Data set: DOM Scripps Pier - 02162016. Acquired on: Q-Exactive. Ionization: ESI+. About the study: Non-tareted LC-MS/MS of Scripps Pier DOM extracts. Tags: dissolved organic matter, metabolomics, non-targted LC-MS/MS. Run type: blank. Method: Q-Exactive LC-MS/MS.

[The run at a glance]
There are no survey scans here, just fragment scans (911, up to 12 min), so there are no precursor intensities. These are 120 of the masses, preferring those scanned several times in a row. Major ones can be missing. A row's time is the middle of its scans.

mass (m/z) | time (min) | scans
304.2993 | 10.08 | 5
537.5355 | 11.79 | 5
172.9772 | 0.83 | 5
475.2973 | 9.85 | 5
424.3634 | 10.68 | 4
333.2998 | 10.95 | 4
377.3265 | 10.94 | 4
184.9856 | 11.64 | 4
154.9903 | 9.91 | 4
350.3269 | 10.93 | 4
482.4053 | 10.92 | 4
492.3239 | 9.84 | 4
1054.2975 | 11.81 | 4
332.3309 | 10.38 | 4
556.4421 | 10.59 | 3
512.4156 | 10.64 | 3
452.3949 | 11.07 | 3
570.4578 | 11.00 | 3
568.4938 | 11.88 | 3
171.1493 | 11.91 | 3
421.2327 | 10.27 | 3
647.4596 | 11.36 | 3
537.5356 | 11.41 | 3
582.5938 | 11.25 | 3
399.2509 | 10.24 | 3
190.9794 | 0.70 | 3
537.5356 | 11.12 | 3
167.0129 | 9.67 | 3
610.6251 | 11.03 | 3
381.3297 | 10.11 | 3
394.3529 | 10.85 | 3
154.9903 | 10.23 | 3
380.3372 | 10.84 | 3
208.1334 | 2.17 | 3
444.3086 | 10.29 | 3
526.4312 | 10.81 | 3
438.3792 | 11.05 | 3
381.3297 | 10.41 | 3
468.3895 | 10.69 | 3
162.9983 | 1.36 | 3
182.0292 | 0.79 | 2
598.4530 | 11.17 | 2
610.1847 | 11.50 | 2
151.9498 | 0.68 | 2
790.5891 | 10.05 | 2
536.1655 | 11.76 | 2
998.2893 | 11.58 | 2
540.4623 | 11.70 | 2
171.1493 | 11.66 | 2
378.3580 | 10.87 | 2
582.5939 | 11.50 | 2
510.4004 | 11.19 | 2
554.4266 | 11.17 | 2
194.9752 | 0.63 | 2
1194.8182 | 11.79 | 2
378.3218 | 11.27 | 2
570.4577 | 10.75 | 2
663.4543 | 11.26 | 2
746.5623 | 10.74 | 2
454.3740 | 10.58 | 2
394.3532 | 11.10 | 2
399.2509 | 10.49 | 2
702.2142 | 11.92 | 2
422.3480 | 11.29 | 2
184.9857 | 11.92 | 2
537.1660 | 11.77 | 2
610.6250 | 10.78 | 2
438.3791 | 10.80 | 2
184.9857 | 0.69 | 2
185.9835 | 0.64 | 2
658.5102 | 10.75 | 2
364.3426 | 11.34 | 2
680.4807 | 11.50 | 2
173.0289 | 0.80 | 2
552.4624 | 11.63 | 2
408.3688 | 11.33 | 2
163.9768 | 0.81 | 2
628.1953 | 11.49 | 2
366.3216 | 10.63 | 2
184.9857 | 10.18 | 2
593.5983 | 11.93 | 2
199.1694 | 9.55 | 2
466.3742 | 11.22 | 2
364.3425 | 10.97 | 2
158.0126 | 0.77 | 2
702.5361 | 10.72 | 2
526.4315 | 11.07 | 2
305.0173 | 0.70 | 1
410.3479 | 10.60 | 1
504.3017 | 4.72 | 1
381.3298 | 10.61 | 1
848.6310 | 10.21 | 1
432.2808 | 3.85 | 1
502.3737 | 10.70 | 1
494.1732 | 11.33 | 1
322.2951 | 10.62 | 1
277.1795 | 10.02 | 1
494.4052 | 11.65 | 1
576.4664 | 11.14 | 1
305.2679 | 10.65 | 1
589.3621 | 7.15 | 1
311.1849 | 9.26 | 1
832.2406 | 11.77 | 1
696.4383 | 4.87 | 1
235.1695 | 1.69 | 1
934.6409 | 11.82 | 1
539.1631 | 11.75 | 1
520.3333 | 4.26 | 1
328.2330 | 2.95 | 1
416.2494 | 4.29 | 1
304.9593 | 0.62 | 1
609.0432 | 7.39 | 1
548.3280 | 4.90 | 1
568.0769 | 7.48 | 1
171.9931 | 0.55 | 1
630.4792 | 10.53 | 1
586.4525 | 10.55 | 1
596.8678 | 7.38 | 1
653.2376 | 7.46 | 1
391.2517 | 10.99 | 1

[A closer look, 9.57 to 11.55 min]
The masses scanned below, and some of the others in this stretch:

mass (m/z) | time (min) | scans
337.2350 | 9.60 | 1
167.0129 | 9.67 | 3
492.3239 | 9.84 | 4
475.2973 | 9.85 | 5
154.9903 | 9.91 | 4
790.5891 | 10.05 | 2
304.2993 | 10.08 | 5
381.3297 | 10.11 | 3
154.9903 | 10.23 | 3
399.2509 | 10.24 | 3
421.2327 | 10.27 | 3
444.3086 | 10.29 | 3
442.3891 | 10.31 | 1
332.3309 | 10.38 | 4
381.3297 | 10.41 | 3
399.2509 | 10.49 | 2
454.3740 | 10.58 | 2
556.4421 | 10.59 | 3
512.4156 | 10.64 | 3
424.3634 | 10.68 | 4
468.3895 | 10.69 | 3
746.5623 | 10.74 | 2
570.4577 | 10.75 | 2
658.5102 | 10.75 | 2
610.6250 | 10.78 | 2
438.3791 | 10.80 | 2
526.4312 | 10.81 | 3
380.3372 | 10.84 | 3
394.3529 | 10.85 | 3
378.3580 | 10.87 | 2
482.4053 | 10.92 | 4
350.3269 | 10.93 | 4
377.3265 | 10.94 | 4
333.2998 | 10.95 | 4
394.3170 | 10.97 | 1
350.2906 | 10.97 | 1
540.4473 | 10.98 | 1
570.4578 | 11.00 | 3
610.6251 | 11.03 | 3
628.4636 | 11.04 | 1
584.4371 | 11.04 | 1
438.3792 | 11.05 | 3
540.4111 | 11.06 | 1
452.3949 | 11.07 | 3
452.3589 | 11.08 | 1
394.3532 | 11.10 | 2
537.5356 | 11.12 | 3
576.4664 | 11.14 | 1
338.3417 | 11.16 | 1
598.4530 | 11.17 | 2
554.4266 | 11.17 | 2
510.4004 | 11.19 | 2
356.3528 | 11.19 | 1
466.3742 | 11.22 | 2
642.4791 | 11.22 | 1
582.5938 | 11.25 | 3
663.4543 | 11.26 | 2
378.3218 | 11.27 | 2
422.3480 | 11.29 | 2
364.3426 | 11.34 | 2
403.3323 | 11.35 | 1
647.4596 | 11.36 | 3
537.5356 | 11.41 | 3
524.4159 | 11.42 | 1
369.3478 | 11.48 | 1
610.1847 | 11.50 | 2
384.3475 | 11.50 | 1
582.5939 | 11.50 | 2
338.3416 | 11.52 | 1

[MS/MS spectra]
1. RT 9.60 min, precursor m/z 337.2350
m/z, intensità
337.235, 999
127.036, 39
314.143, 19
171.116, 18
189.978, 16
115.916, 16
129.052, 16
C18H34NaO4+; most likely C18H34O4 as [M+Na]+. No structure assigned.

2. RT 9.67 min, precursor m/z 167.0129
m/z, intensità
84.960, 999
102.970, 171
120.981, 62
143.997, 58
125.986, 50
Reads as inorganic or metal-containing ion.

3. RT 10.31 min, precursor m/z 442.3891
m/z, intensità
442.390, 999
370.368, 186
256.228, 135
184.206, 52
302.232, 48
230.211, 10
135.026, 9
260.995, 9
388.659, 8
Ion formula probably C26H52NO4+.
Peak formulas, by exact mass: 184.206 = C12H26N+; 230.211 = C13H28NO2+; 256.228 = C15H30NO2+; 302.232 = C16H32NO4+; 370.368 = C23H48NO2+; 442.390 = C26H52NO4+ precursor

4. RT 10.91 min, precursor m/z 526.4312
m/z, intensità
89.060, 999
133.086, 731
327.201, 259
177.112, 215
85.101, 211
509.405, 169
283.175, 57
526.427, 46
C27H60NO8+; most likely C27H56O8 as [M+NH4]+. No structure assigned. Class: Organooxygen compounds.
Chance of each structure for C27H56O8 [M+NH4]+: CCCCCCCCCCCCCOCCOCCOCCOCCOCCOCCOCCO (0.19); CCCCCCCCCCCC(C)OCCOCCOCCOCCOCCOCCOCCO (in silico) (0.10); none of these (0.71)
Peak formulas, by exact mass: 85.101 = C6H13+; 283.175 = C12H27O7+; 327.201 = C14H31O8+; 509.405 = C27H57O8+; 526.427 = C27H60NO8+ precursor

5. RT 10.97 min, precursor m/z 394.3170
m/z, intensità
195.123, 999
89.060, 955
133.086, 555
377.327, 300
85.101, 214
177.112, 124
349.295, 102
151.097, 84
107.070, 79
C20H44NO6+; most likely C20H40O6 as [M+NH4]+. No structure assigned.
Chance of each structure for C20H40O6 [M+NH4]+: CCCCCCCCCCCOCCOCCOCCOCCOC=O (in silico) (0.11); CCCCCCCCC=COCCOCCOCCOCCOCCO (in silico) (0.03); none of these (0.86)
Peak formulas, by exact mass: 85.101 = C6H13+; 89.060 = C4H9O2+; 107.070 = C4H11O3+; 133.086 = C6H13O3+; 151.097 = C6H15O4+; 177.112 = C8H17O4+; 195.123 = C8H19O5+; 349.295 = C19H41O5+

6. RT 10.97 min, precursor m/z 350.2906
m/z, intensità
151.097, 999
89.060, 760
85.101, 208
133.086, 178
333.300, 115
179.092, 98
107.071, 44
Ion formula probably C18H40NO5+.
Peak formulas, by exact mass: 85.101 = C6H13+; 107.071 = C4H11O3+; 151.097 = C6H15O4+; 179.092 = C7H15O5+

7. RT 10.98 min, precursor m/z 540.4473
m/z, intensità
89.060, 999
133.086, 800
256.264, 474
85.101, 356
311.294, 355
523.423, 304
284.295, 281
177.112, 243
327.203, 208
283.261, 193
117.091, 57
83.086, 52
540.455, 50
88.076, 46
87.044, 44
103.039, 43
The ion is C28H62NO8+. Class: Organooxygen compounds.
Peak formulas, by exact mass: 83.086 = C6H11+; 85.101 = C6H13+; 87.044 = C4H7O2+; 103.039 = C4H7O3+; 117.091 = C6H13O2+; 256.264 = C16H34NO+; 284.295 = C18H38NO+; 327.203 = C14H31O8+; 523.423 = C28H59O8+

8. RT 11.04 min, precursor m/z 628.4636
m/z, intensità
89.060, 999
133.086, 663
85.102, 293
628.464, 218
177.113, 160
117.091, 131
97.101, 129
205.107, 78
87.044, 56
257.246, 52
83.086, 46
C31H66NO11+; most likely C31H62O11 as [M+NH4]+. No structure assigned.
Chance of each structure for C31H62O11 [M+NH4]+: CCCCCCCCCCCCOCCOCCOCCOCCOCCOCCOCCOCCOCCC(=O)O (0.08); CCCCCCCCCCCCOCCOCCOCCOCCOCCOCCOCCOCCOCCOC=O (in silico) (0.04); none of these (0.88)
Peak formulas, by exact mass: 83.086 = C6H11+; 85.102 = C6H13+; 87.044 = C4H7O2+; 89.060 = C4H9O2+; 97.101 = C7H13+; 117.091 = C6H13O2+; 133.086 = C6H13O3+; 177.113 = C8H17O4+; 205.107 = C9H17O5+; 628.464 = C31H66NO11+ precursor

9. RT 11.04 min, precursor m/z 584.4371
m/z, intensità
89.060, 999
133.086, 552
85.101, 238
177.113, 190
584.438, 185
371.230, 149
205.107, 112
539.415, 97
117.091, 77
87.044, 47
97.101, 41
C29H62NO10+; most likely C29H58O10 as [M+NH4]+. No structure assigned.
Chance of each structure for C29H58O10 [M+NH4]+: CCCCCCCCCCCCOCCOCCOCCOCCOCCOCCOCCOCCOC=O (in silico) (0.12); CCCCCCCCCCCCOCCOCCOCCOCCOCCOCCOCCOCCC(=O)O (0.03); none of these (0.85)
Peak formulas, by exact mass: 85.101 = C6H13+; 87.044 = C4H7O2+; 89.060 = C4H9O2+; 97.101 = C7H13+; 117.091 = C6H13O2+; 133.086 = C6H13O3+; 177.113 = C8H17O4+; 205.107 = C9H17O5+; 371.230 = C16H35O9+; 539.415 = C28H59O9+; 584.438 = C29H62NO10+ precursor

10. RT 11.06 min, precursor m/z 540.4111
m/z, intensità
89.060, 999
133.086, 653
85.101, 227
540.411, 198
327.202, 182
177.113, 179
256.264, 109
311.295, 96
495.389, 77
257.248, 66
C27H58NO9+; most likely C27H54O9 as [M+NH4]+. No structure assigned. Class: Carboxylic acids and derivatives.
Peak formulas, by exact mass: 85.101 = C6H13+; 89.060 = C4H9O2+; 133.086 = C6H13O3+; 177.113 = C8H17O4+; 256.264 = C16H34NO+; 257.248 = C16H33O2+; 327.202 = C14H31O8+; 495.389 = C26H55O8+; 540.411 = C27H58NO9+ precursor

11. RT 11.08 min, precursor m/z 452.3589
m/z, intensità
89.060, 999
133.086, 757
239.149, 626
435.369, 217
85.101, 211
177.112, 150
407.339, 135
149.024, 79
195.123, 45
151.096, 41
C23H50NO7+; most likely C23H46O7 as [M+NH4]+. No structure assigned. Class: Carboxylic acids and derivatives.
Chance of each structure for C23H46O7 [M+NH4]+: C=CCCCCCCCCCOCCOCCOCCOCCOCCOCCO (0.08); CCCCCCCCCCCCOCCOCCOCCOCCOCCOC=O (in silico) (0.08); none of these (0.84)
Peak formulas, by exact mass: 85.101 = C6H13+; 89.060 = C4H9O2+; 133.086 = C6H13O3+; 151.096 = C6H15O4+; 177.112 = C8H17O4+; 195.123 = C8H19O5+; 239.149 = C10H23O6+; 407.339 = C22H47O6+

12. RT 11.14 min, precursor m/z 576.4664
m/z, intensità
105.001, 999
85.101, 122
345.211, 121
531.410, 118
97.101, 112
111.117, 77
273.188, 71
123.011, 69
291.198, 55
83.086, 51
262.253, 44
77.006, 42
C32H66NO5S+; most likely C32H62O5S as [M+NH4]+. No structure assigned. Class: Carboxylic acids and derivatives.
Peak formulas, by exact mass: 77.006 = C2H5OS+; 83.086 = C6H11+; 85.101 = C6H13+; 97.101 = C7H13+; 105.001 = C3H5O2S+; 111.117 = C8H15+; 123.011 = C3H7O3S+; 262.253 = C18H32N+; 273.188 = C15H29O2S+; 291.198 = C15H31O3S+; 531.410 = C30H59O5S+

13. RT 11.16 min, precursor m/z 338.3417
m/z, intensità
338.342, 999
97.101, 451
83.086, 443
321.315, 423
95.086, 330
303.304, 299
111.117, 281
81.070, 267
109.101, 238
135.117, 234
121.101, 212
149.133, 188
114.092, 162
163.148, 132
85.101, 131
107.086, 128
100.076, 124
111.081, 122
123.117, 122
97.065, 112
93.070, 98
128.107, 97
The ion is C22H44NO+.
Peak formulas, by exact mass: 81.070 = C6H9+; 83.086 = C6H11+; 85.101 = C6H13+; 93.070 = C7H9+; 95.086 = C7H11+; 97.065 = C6H9O+; 97.101 = C7H13+; 100.076 = C5H10NO+; 107.086 = C8H11+; 109.101 = C8H13+; 111.081 = C7H11O+; 111.117 = C8H15+; 114.092 = C6H12NO+; 121.101 = C9H13+; 123.117 = C9H15+; 128.107 = C7H14NO+; 135.117 = C10H15+; 149.133 = C11H17+; 163.148 = C12H19+; 303.304 = C22H39+; 321.315 = C22H41O+; 338.342 = C22H44NO+ precursor

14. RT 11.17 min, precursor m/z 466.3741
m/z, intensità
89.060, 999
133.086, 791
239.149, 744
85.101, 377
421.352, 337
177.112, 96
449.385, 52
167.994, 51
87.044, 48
C24H52NO7+; most likely C24H48O7 as [M+NH4]+. No structure assigned.
Peak formulas, by exact mass: 85.101 = C6H13+; 87.044 = C4H7O2+; 239.149 = C10H23O6+; 421.352 = C23H49O6+

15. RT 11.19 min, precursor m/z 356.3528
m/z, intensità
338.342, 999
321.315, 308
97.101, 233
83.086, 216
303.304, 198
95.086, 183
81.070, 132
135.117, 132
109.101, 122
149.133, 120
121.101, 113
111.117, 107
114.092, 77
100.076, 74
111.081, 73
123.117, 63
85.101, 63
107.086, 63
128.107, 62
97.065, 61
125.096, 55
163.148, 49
The ion is C22H46NO2+.
Peak formulas, by exact mass: 81.070 = C6H9+; 83.086 = C6H11+; 85.101 = C6H13+; 95.086 = C7H11+; 97.065 = C6H9O+; 97.101 = C7H13+; 100.076 = C5H10NO+; 107.086 = C8H11+; 109.101 = C8H13+; 111.081 = C7H11O+; 111.117 = C8H15+; 114.092 = C6H12NO+; 121.101 = C9H13+; 123.117 = C9H15+; 125.096 = C8H13O+; 128.107 = C7H14NO+; 135.117 = C10H15+; 149.133 = C11H17+; 163.148 = C12H19+; 303.304 = C22H39+; 321.315 = C22H41O+; 338.342 = C22H44NO+

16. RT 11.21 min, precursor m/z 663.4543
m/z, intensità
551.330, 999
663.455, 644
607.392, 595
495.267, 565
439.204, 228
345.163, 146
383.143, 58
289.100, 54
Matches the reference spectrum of Tris(2,4-di-tert-butylphenyl)phosphate. Formula C42H63O4P, ion [M+H]+, structure C(C)(C)(C)c1cc(C(C)(C)C)ccc1OP(=O)(Oc1ccc(C(C)(C)C)cc1C(C)(C)C)Oc1ccc(C(C)(C)C)cc1C(C)(C)C.
Peak formulas, by exact mass: 383.143 = C22H24O4P+; 439.204 = C26H32O4P+; 495.267 = C30H40O4P+; 551.330 = C34H48O4P+; 607.392 = C38H56O4P+; 663.455 = C42H64O4P+ precursor

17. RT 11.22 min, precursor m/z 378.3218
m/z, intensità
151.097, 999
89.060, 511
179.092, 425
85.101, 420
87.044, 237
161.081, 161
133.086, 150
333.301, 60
C20H44NO5+; most likely C20H40O5 as [M+NH4]+. No structure assigned.
Chance of each structure for C20H40O5 [M+NH4]+: CCCCCCCCCCCCCOCCOCCOCCOC=O (in silico) (0.18); none of these (0.82)
Peak formulas, by exact mass: 85.101 = C6H13+; 87.044 = C4H7O2+; 151.097 = C6H15O4+; 161.081 = C7H13O4+; 179.092 = C7H15O5+; 333.301 = C19H41O4+

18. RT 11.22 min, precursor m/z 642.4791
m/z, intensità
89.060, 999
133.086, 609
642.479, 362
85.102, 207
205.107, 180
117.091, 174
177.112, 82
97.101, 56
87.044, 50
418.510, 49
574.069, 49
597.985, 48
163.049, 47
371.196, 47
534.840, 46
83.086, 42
C32H68NO11+; most likely C32H64O11 as [M+NH4]+. No structure assigned.
Peak formulas, by exact mass: 83.086 = C6H11+; 85.102 = C6H13+; 87.044 = C4H7O2+; 89.060 = C4H9O2+; 97.101 = C7H13+; 117.091 = C6H13O2+; 133.086 = C6H13O3+; 177.112 = C8H17O4+; 205.107 = C9H17O5+; 642.479 = C32H68NO11+ precursor

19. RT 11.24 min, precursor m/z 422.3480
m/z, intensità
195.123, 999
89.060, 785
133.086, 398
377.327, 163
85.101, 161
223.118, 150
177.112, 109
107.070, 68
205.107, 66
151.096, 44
C22H48NO6+; most likely C22H44O6 as [M+NH4]+. No structure assigned.
Chance of each structure for C22H44O6 [M+NH4]+: CCCCCCCCCCCCCOCCOCCOCCOCCOC=O (in silico) (0.12); none of these (0.88)
Peak formulas, by exact mass: 85.101 = C6H13+; 107.070 = C4H11O3+; 151.096 = C6H15O4+; 195.123 = C8H19O5+; 205.107 = C9H17O5+; 223.118 = C9H19O6+; 377.327 = C21H45O5+

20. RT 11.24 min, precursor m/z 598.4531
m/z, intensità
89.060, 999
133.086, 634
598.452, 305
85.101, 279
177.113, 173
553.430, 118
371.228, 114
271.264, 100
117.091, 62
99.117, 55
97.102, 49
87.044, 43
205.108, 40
C30H64NO10+; most likely C30H60O10 as [M+NH4]+. No structure assigned.
Chance of each structure for C30H60O10 [M+NH4]+: CCCCCCCCCCCCCC(=O)OCCOCCOCCOCCOCCOCCOCCOCCO (0.22); none of these (0.78)
Peak formulas, by exact mass: 85.101 = C6H13+; 87.044 = C4H7O2+; 89.060 = C4H9O2+; 97.102 = C7H13+; 99.117 = C7H15+; 117.091 = C6H13O2+; 133.086 = C6H13O3+; 177.113 = C8H17O4+; 205.108 = C9H17O5+; 271.264 = C17H35O2+; 371.228 = C16H35O9+; 553.430 = C29H61O9+; 598.452 = C30H64NO10+ precursor

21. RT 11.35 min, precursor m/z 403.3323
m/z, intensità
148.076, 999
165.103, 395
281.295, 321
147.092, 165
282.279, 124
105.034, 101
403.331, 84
C25H43N2O2+; most likely C25H42N2O2 as [M+H]+. No structure assigned.
Peak formulas, by exact mass: 105.034 = C7H5O+; 147.092 = C9H11N2+; 148.076 = C9H10NO+; 165.103 = C9H13N2O+; 281.295 = C18H37N2+; 282.279 = C18H36NO+; 403.331 = C25H43N2O2+ precursor

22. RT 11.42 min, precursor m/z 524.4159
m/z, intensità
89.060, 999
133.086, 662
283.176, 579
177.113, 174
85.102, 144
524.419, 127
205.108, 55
Ion formula probably C27H58NO8+.
Peak formulas, by exact mass: 85.102 = C6H13+; 205.108 = C9H17O5+; 283.176 = C12H27O7+; 524.419 = C27H58NO8+ precursor

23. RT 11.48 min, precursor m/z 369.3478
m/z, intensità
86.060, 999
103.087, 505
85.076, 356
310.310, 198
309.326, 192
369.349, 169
C22H45N2O2+; most likely C22H44N2O2 as [M+H]+. No structure assigned.
Chance of each structure for C22H44N2O2 [M+H]+: CCCCCCCCCCCCCCCCCC(=O)NCCNC(C)=O (in silico) (0.17); none of these (0.83)
Peak formulas, by exact mass: 85.076 = C4H9N2+; 86.060 = C4H8NO+; 103.087 = C4H11N2O+; 309.326 = C20H41N2+; 310.310 = C20H40NO+; 369.349 = C22H45N2O2+ precursor

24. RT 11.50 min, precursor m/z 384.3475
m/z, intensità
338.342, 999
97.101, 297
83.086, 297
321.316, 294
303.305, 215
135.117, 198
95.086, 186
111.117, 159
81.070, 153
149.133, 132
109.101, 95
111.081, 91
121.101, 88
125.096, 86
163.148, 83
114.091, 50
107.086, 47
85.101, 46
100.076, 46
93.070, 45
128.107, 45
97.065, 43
C23H46NO3+; most likely C23H45NO3 as [M+H]+. No structure assigned.
Chance of each structure for C23H45NO3 [M+H]+: 23-amino-23-oxotricosanoic acid, NC(=O)CCCCCCCCCCCCCCCCCCCCCC(=O)O (0.14); none of these (0.86)
Peak formulas, by exact mass: 81.070 = C6H9+; 83.086 = C6H11+; 85.101 = C6H13+; 93.070 = C7H9+; 95.086 = C7H11+; 97.065 = C6H9O+; 97.101 = C7H13+; 100.076 = C5H10NO+; 107.086 = C8H11+; 109.101 = C8H13+; 111.081 = C7H11O+; 111.117 = C8H15+; 114.091 = C6H12NO+; 121.101 = C9H13+; 125.096 = C8H13O+; 128.107 = C7H14NO+; 135.117 = C10H15+; 149.133 = C11H17+; 163.148 = C12H19+; 303.305 = C22H39+; 321.316 = C22H41O+; 338.342 = C22H44NO+

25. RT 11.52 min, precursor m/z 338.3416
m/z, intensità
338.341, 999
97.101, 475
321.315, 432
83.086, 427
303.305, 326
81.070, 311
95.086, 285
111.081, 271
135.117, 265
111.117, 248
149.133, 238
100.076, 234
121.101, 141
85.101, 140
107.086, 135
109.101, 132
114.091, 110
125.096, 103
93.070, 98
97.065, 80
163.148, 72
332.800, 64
The ion is C22H44NO+. Class: Fatty Acyls.
Peak formulas, by exact mass: 81.070 = C6H9+; 83.086 = C6H11+; 85.101 = C6H13+; 93.070 = C7H9+; 95.086 = C7H11+; 97.065 = C6H9O+; 97.101 = C7H13+; 100.076 = C5H10NO+; 107.086 = C8H11+; 109.101 = C8H13+; 111.081 = C7H11O+; 111.117 = C8H15+; 114.091 = C6H12NO+; 121.101 = C9H13+; 125.096 = C8H13O+; 135.117 = C10H15+; 149.133 = C11H17+; 163.148 = C12H19+; 303.305 = C22H39+; 321.315 = C22H41O+; 338.341 = C22H44NO+ precursor

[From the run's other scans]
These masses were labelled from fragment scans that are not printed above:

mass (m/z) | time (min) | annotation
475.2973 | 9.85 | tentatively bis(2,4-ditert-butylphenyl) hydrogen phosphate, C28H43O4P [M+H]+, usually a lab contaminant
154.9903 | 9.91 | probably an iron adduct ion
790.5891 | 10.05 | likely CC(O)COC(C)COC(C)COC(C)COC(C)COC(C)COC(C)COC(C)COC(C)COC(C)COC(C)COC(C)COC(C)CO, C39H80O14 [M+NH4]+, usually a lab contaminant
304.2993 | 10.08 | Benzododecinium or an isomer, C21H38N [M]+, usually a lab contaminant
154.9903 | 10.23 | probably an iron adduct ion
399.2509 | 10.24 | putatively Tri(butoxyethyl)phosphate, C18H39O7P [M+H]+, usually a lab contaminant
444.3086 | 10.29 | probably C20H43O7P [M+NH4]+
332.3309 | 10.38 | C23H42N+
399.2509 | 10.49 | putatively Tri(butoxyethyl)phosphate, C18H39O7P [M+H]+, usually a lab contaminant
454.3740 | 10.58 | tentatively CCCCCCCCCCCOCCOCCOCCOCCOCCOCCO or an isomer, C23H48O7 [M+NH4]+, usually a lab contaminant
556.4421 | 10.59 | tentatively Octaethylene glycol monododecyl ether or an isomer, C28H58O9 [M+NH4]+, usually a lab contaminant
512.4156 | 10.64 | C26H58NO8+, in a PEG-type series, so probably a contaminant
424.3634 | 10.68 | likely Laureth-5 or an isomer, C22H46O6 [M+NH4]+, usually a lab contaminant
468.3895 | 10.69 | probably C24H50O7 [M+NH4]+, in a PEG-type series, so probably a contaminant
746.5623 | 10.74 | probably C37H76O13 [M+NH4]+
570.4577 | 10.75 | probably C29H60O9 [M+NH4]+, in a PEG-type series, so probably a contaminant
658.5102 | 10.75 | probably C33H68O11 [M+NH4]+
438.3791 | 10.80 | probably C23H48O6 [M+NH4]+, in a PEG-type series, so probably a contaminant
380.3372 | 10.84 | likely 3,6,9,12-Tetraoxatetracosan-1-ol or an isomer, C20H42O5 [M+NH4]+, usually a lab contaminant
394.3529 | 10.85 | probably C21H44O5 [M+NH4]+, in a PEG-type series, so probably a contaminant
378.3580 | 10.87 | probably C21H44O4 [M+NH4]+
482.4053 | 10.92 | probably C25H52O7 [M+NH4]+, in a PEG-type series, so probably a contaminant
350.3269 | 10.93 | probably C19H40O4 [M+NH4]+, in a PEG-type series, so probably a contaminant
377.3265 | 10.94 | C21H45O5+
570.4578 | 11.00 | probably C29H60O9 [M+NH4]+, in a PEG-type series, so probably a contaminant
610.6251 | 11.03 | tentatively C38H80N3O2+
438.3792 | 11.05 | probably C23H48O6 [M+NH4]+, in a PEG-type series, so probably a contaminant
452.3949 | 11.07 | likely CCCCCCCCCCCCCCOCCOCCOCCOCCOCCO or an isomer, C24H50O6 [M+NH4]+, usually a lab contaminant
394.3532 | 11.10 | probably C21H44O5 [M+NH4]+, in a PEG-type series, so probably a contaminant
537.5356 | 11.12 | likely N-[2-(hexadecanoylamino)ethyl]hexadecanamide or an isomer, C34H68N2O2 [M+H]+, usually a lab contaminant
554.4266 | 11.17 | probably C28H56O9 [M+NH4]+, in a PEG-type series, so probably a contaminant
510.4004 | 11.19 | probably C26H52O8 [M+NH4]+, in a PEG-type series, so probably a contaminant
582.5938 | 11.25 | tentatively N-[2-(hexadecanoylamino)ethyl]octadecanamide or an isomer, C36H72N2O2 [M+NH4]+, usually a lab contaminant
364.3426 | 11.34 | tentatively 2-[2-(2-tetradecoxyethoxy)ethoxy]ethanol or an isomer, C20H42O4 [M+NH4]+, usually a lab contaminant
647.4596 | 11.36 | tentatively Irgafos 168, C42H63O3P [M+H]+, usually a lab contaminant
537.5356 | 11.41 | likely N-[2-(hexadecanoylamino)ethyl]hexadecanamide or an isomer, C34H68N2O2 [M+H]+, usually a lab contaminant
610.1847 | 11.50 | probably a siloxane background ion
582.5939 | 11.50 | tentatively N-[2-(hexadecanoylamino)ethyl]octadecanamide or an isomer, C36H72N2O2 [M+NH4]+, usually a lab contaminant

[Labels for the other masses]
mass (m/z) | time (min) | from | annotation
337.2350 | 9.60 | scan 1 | probably C18H34O4 [M+Na]+
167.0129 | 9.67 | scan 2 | probably an inorganic or metal-containing ion
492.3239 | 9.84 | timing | probably [M+NH4]+ of the molecule that gives 475.2973 (C28H43O4P), usually a lab contaminant
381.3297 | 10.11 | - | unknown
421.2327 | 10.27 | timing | probably [M+Na]+ of the molecule that gives 399.2509 (putatively Tri(butoxyethyl)phosphate), usually a lab contaminant
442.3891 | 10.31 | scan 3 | tentatively C26H52NO4+
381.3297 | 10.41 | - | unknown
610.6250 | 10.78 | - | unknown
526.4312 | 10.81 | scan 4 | probably C27H56O8 [M+NH4]+, in a PEG-type series, so probably a contaminant
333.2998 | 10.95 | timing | probably [M+H]+ of the molecule that gives 350.3269 (C19H40O4), in a PEG-type series, so probably a contaminant
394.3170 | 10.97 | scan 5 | probably C20H40O6 [M+NH4]+, in a PEG-type series, so probably a contaminant
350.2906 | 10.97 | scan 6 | tentatively C18H40NO5+, in a PEG-type series, so probably a contaminant
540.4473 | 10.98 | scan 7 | C28H62NO8+, in a PEG-type series, so probably a contaminant
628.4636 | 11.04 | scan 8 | probably C31H62O11 [M+NH4]+, in a PEG-type series, so probably a contaminant
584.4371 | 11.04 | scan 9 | probably C29H58O10 [M+NH4]+, in a PEG-type series, so probably a contaminant
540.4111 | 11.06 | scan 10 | probably C27H54O9 [M+NH4]+, in a PEG-type series, so probably a contaminant
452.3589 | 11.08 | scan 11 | probably C23H46O7 [M+NH4]+, in a PEG-type series, so probably a contaminant
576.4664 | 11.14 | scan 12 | probably C32H62O5S [M+NH4]+
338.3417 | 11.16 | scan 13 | C22H44NO+
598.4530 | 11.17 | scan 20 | probably C30H60O10 [M+NH4]+, in a PEG-type series, so probably a contaminant
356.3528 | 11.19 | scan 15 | C22H46NO2+
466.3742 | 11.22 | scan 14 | probably C24H48O7 [M+NH4]+, in a PEG-type series, so probably a contaminant
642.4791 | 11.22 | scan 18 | probably C32H64O11 [M+NH4]+, in a PEG-type series, so probably a contaminant
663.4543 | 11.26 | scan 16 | putatively Tris(2,4-di-tert-butylphenyl)phosphate, C42H63O4P [M+H]+, usually a lab contaminant
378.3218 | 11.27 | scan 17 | probably C20H40O5 [M+NH4]+, in a PEG-type series, so probably a contaminant
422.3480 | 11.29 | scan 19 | probably C22H44O6 [M+NH4]+, in a PEG-type series, so probably a contaminant
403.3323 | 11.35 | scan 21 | probably C25H42N2O2 [M+H]+
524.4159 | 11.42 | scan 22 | tentatively C27H58NO8+, in a PEG-type series, so probably a contaminant
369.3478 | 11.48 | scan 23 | probably C22H44N2O2 [M+H]+
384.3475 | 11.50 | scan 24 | probably C23H45NO3 [M+H]+
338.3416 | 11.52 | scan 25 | C22H44NO+

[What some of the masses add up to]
- At 9.85 min, 2 masses probably come from one molecule, tentatively bis(2,4-ditert-butylphenyl) hydrogen phosphate (C28H43O4P), usually a lab contaminant: 475.2973 [M+H]+ and 492.3239 [M+NH4]+.
- At 10.24 min, 2 masses probably come from one molecule, putatively Tri(butoxyethyl)phosphate (C18H39O7P), usually a lab contaminant: 399.2509 [M+H]+ and 421.2327 [M+Na]+.
- At 10.93 min, 2 masses probably come from one molecule, C19H40O4, in a PEG-type series, so probably a contaminant: 350.3269 [M+NH4]+ and 333.2998 [M+H]+.